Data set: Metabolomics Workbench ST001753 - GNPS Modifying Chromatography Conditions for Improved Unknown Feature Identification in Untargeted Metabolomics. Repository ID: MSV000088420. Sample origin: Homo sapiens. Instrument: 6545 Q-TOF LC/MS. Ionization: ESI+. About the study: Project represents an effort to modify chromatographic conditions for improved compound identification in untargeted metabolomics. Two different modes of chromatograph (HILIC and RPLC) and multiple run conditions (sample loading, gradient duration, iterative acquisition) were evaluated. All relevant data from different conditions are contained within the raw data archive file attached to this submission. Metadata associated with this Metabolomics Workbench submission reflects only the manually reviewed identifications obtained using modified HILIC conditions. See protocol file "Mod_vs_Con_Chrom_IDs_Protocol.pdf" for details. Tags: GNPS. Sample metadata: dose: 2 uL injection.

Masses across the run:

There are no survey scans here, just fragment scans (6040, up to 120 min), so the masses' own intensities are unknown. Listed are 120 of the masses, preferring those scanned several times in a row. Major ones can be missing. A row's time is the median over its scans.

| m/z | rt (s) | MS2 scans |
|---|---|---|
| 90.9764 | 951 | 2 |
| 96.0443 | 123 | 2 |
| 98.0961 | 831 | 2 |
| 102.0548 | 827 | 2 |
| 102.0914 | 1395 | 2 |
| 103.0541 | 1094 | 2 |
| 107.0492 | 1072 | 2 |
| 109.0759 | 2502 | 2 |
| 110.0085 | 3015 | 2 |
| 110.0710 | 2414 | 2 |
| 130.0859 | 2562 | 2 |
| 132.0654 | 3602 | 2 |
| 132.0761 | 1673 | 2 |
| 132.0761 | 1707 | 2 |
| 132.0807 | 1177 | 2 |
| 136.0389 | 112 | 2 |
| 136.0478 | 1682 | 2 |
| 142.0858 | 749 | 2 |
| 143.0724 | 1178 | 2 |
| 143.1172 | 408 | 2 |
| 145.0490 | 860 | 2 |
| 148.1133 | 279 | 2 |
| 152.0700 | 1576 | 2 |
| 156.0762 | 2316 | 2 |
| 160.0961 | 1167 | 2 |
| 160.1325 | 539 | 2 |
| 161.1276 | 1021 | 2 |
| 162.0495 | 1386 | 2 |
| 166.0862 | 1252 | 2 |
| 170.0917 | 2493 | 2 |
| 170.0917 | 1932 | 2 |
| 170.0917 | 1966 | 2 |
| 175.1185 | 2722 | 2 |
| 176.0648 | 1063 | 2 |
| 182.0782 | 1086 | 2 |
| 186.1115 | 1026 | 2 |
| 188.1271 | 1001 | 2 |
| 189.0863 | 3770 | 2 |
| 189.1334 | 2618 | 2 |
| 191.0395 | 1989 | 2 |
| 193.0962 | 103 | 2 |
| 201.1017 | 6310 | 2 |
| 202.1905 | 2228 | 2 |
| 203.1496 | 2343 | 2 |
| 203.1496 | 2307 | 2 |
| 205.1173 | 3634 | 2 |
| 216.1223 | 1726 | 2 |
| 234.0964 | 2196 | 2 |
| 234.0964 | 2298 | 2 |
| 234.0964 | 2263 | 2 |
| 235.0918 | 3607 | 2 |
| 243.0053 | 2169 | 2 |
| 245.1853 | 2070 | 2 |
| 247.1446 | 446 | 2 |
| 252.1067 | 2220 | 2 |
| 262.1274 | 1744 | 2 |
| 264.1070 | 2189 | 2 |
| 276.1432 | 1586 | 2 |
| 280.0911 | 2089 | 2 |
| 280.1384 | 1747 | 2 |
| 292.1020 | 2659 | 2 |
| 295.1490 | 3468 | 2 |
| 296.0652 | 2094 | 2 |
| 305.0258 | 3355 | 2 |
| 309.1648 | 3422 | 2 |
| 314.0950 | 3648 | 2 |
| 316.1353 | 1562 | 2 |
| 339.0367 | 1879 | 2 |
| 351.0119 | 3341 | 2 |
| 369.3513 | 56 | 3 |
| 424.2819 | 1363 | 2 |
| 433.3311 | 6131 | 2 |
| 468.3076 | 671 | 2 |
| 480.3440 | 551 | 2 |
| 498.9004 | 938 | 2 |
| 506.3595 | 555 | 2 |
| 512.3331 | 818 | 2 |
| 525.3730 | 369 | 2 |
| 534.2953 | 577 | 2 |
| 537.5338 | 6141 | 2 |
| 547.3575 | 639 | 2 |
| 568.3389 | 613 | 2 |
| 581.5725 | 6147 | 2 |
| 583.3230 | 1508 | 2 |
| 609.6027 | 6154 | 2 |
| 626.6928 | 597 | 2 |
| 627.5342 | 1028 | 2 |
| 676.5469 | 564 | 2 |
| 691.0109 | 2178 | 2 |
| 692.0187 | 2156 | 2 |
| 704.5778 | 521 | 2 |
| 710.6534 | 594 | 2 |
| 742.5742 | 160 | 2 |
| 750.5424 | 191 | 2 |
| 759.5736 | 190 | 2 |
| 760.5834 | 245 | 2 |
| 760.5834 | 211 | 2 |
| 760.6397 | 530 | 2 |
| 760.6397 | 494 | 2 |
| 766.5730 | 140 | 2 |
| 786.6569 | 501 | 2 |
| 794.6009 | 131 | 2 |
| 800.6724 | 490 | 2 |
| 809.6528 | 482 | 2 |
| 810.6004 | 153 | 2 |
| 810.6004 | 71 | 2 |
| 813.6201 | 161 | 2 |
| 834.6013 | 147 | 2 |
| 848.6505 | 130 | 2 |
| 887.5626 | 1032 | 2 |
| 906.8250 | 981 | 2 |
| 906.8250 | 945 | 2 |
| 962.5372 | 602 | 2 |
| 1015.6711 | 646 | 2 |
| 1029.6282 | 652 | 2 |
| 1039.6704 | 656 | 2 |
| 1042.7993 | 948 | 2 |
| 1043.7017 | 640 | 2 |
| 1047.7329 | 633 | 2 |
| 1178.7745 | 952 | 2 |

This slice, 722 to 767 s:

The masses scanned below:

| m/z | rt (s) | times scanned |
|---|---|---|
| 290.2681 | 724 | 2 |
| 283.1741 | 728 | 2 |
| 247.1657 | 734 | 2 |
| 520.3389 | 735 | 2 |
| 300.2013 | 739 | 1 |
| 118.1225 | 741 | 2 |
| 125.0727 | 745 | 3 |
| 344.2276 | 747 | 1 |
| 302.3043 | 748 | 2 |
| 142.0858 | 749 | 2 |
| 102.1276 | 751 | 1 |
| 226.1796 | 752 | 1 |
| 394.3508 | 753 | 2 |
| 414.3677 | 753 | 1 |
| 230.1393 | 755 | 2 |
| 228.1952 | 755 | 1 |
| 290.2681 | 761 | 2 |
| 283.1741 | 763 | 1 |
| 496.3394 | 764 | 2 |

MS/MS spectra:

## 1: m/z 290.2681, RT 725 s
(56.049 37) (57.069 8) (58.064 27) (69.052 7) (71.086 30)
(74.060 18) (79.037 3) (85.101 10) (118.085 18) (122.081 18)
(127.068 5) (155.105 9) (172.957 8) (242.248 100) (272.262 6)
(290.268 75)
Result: Tentatively N,N-bis(2-hydroxyethyl)dodecan-1-amine oxide, CCCCCCCCCCCC[N+]([O-])(CCO)CCO or a related isomer (C16H35NO3, [M+H]+). Confidence 0.51. Likely class: Organonitrogen compounds.
Fragment ions: 290.268 C16H36NO3+ (precursor); 242.248 C15H32NO+; 122.081 C4H12NO3+; 118.085 C5H12NO2+; 85.101 C6H13+; 74.060 C3H8NO+; 71.086 C5H11+; 58.064 C3H8N+; 56.049 C3H6N+
Possible structures for C16H35NO3 [M+H]+ (probability): N,N-bis(2-hydroxyethyl)dodecan-1-amine oxide, CCCCCCCCCCCC[N+]([O-])(CCO)CCO 30%; other 70%

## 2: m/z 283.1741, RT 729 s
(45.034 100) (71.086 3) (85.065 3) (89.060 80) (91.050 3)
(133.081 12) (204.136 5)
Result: Tentatively Hexaethylene glycol, OCCOCCOCCOCCOCCOCCO (C12H26O7, [M+H]+). Confidence 0.69. Likely class: Organooxygen compounds.
Fragment ions: 89.060 C4H9O2+; 45.034 C2H5O+
Possible structures for C12H26O7 [M+H]+ (probability): Hexaethylene glycol, OCCOCCOCCOCCOCCOCCO 69%; other 31%

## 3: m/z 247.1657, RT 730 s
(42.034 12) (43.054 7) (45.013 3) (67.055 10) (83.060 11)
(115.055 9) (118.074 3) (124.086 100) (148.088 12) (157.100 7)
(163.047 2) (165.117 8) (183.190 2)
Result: Ion formula probably C12H19N6+. This ion alone may not settle the call.

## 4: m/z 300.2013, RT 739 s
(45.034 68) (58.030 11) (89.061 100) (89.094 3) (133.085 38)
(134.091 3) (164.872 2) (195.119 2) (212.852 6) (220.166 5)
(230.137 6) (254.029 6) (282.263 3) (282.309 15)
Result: Composition C12H30NO7+; not identified further.

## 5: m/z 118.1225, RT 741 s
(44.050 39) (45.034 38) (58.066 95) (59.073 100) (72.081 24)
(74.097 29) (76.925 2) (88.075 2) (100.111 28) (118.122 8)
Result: [M+H]+ of C6H15NO, probably N,N-Diethylethanolamine, CCN(CC)CCO. Confidence 0.80. Likely class: Organonitrogen compounds.
Fragment ions: 118.122 C6H16NO+ (precursor); 100.111 C6H14N+; 74.097 C4H12N+; 72.081 C4H10N+; 58.066 C3H8N+; 45.034 C2H5O+; 44.050 C2H6N+
Possible structures for C6H15NO [M+H]+ (probability): N,N-Diethylethanolamine, CCN(CC)CCO 80%; other 20%

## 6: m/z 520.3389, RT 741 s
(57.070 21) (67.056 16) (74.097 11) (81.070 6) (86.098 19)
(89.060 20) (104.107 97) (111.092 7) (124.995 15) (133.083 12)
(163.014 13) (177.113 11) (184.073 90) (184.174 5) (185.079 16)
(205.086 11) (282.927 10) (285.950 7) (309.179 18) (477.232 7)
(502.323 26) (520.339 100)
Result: [M+H]+ of LPC 18:2, C26H50NO7P (rule-based lipid annotation).
Fragment ions: 520.339 C26H51NO7P+ (precursor); 205.086 C12H13O3+; 184.073 C5H15NO4P+; 104.107 C5H14NO+; 81.070 C6H9+; 74.097 C4H12N+; 57.070 C4H9+

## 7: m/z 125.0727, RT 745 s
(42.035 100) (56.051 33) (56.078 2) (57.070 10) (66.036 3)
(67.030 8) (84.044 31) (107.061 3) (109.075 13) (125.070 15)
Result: Composition C6H9N2O+; not identified further. Confidence 0.91.
Fragment ions: 125.070 C6H9N2O+ (precursor); 84.044 C4H6NO+; 57.070 C4H9+; 42.035 C2H4N+

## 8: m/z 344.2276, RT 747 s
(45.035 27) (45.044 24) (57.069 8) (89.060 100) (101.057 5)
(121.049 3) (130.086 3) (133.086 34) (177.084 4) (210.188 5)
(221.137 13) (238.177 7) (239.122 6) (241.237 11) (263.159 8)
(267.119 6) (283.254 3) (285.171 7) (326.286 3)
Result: By mass alone: 133.086 C6H13O3+, 89.060 C4H9O2+, 57.069 C4H9+.

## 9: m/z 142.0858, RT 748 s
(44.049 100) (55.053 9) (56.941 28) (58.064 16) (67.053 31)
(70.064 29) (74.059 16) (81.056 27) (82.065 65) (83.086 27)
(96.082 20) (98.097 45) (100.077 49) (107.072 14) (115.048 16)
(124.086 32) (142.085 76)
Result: Ion C7H12NO2+, likely [M+H]+ of C7H11NO2; structure open. Confidence 0.91.
Fragment ions: 142.085 C7H12NO2+ (precursor); 107.072 C7H9N+•; 98.097 C6H12N+; 83.086 C6H11+; 82.065 C5H8N+; 70.064 C4H8N+; 67.053 C5H7+; 58.064 C3H8N+; 55.053 C4H7+; 44.049 C2H6N+

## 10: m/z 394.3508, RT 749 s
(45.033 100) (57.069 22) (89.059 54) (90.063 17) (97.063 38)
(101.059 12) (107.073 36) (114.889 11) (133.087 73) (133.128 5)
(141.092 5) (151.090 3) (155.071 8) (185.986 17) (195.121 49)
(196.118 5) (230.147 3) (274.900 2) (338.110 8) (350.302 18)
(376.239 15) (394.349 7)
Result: Ion formula probably C21H48NO5+. The call may need more than this one scan.

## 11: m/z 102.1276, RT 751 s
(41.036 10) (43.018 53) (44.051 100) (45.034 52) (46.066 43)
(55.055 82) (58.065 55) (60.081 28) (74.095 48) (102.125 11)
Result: Ion formula probably C6H16N+. This ion alone may not settle the call.

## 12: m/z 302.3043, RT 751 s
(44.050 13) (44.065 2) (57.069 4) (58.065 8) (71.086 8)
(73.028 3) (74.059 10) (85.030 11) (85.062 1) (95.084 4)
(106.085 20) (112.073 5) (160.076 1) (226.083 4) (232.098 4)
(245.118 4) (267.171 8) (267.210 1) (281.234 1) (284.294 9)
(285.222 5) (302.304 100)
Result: Ion C18H40NO2+, likely [M+H]+ of C18H39NO2; structure open. Confidence 0.86.
Fragment ions: 302.304 C18H40NO2+ (precursor); 284.294 C18H38NO+; 106.085 C4H12NO2+; 74.059 C3H8NO+; 73.028 C3H5O2+; 71.086 C5H11+; 58.065 C3H8N+; 44.050 C2H6N+
Possible structures for C18H36O2 [M+NH4]+ (probability): stearic acid, CCCCCCCCCCCCCCCCCC(=O)O 10%; Methyl heptadecanoate, CCCCCCCCCCCCCCCCC(=O)OC 5%; other 85%

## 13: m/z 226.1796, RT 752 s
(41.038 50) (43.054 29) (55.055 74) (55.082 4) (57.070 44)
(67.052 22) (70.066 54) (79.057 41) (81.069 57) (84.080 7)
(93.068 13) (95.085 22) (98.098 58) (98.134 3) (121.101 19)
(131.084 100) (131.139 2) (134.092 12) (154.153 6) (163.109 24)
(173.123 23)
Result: Ion formula probably C13H24NO2+. Confidence 0.80.
Fragment ions: 121.101 C9H13+; 95.085 C7H11+; 84.080 C5H10N+; 81.069 C6H9+; 70.066 C4H8N+; 57.070 C4H9+; 55.055 C4H7+; 43.054 C3H7+; 41.038 C3H5+

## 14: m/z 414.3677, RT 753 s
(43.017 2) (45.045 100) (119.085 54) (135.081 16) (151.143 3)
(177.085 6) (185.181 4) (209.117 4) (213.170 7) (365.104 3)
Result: By mass alone: 119.085 C9H11+. Ranked ion formulas (unconfirmed): C23H48N3O3+, score 0.52. If right, neutral C23H47N3O3, [M+H]+.

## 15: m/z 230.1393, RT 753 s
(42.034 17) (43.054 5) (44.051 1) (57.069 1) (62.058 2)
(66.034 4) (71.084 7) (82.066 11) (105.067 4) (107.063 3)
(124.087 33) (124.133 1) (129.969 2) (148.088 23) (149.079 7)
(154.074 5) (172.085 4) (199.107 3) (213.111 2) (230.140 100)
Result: Composition C12H16N5+; not identified further. Confidence 0.97. Likely class: Diazines. A better scan would help confirm this.
Fragment ions: 230.140 C12H16N5+ (precursor); 124.087 C6H10N3+; 82.066 C5H8N+; 66.034 C4H4N+; 43.054 C3H7+; 42.034 C2H4N+

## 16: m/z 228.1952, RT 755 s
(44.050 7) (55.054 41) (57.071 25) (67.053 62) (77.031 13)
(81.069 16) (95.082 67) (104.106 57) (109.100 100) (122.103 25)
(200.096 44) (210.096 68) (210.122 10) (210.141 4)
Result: Composition C13H26NO2+; not identified further.

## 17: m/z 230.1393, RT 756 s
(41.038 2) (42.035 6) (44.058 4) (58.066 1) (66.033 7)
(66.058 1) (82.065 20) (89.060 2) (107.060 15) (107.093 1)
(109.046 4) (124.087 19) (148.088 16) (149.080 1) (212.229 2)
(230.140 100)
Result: Composition C12H16N5+; not identified further. Confidence 0.94. Likely class: Diazines.
Fragment ions: 230.140 C12H16N5+ (precursor); 148.088 C8H10N3+; 124.087 C6H10N3+; 107.060 C6H7N2+; 82.065 C5H8N+; 66.033 C4H4N+; 58.066 C3H8N+; 42.035 C2H4N+; 41.038 C3H5+

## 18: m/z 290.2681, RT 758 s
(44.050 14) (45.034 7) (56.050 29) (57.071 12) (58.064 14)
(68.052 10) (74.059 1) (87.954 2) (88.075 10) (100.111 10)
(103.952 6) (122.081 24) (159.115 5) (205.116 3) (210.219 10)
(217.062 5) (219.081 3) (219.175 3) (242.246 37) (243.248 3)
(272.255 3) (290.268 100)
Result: Composition C16H36NO3+; not identified further. Confidence 0.93.
Fragment ions: 290.268 C16H36NO3+ (precursor); 242.246 C15H32NO+; 122.081 C4H12NO3+; 100.111 C6H14N+; 88.075 C4H10NO+; 58.064 C3H8N+; 56.050 C3H6N+; 45.034 C2H5O+; 44.050 C2H6N+
Possible structures (probability): 16-hydroxypalmitic acid, O=C(O)CCCCCCCCCCCCCCCO as [M+NH4]+ 26%; hydroxyhexadecanoate, CCCCCCCCCCCCCCC(O)C(=O)O as [M+NH4]+ 7%; N,N-bis(2-hydroxyethyl)dodecan-1-amine oxide, CCCCCCCCCCCC[N+]([O-])(CCO)CCO as [M+H]+ 4%; other 63%

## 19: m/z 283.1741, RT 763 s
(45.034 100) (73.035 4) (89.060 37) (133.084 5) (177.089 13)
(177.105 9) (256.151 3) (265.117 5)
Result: Ion C12H27O7+, likely [M+H]+ of C12H26O7; structure open. A better scan would help confirm this. Confidence 0.77.
Fragment ions: 89.060 C4H9O2+; 45.034 C2H5O+
Possible structures for C12H26O7 [M+H]+ (probability): Hexaethylene glycol, OCCOCCOCCOCCOCCOCCO 24%; other 76%

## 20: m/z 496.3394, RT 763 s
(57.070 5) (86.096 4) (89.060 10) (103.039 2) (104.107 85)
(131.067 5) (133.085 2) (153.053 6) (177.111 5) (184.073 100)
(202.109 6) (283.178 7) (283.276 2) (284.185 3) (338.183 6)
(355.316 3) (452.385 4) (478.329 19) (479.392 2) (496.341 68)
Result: Lipid: LPC 16:0 (C24H50NO7P, [M+H]+).
Fragment ions: 496.341 C24H51NO7P+ (precursor); 478.329 C24H49NO6P+; 184.073 C5H15NO4P+; 104.107 C5H14NO+; 86.096 C5H12N+; 57.070 C4H9+

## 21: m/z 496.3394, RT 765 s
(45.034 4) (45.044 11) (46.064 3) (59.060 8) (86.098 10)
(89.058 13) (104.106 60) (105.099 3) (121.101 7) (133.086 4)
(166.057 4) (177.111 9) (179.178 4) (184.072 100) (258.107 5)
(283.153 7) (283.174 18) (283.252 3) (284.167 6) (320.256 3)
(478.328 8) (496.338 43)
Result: lysophosphatidylcholine; LPC 16:0; C24H50NO7P; [M+H]+. The spectrum gives chain length, not branching or attachment site.
Fragment ions: 496.338 C24H51NO7P+ (precursor); 478.328 C24H49NO6P+; 184.072 C5H15NO4P+; 121.101 C9H13+; 104.106 C5H14NO+; 45.034 C2H5O+

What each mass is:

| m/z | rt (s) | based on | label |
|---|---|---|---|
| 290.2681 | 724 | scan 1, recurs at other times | tentatively N,N-bis(2-hydroxyethyl)dodecan-1-amine oxide or an isomer, C16H35NO3 [M+H]+, usually a lab contaminant (perhaps background, or a peak's tail) |
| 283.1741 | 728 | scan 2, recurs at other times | tentatively Hexaethylene glycol, C12H26O7 [M+H]+, usually a lab contaminant (perhaps background, or a peak's tail) |
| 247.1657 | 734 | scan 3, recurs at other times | tentatively C12H19N6+ (perhaps background, or a peak's tail) |
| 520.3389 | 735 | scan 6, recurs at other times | LPC 18:2, C26H50NO7P [M+H]+ (perhaps background, or a peak's tail) |
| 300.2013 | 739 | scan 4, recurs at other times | probably C12H30NO7+ (perhaps background, or a peak's tail) |
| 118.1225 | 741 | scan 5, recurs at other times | likely N,N-Diethylethanolamine, C6H15NO [M+H]+, usually a lab contaminant (perhaps background, or a peak's tail) |
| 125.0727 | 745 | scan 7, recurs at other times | C6H9N2O+ (perhaps background, or a peak's tail) |
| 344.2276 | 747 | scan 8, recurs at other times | unassigned (perhaps background, or a peak's tail) |
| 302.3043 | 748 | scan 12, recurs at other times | probably C18H39NO2 [M+H]+ (perhaps background, or a peak's tail) |
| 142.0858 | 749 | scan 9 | probably C7H11NO2 [M+H]+ |
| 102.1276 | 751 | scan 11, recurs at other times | tentatively C6H16N+ (perhaps background, or a peak's tail) |
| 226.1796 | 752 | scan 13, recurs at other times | tentatively C13H24NO2+ (perhaps background, or a peak's tail) |
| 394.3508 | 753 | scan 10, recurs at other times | tentatively C21H48NO5+ (perhaps background, or a peak's tail) |
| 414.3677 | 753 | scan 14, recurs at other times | unassigned (perhaps background, or a peak's tail) |
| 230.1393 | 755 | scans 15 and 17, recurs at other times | probably C12H16N5+ (perhaps background, or a peak's tail) |
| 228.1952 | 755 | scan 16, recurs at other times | probably C13H26NO2+ (perhaps background, or a peak's tail) |
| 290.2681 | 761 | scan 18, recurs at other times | C16H36NO3+ (perhaps background, or a peak's tail) |
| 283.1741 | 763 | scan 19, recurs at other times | probably C12H26O7 [M+H]+ (perhaps background, or a peak's tail) |
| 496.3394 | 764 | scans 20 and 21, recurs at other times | LPC 16:0, C24H50NO7P [M+H]+ (perhaps background, or a peak's tail) |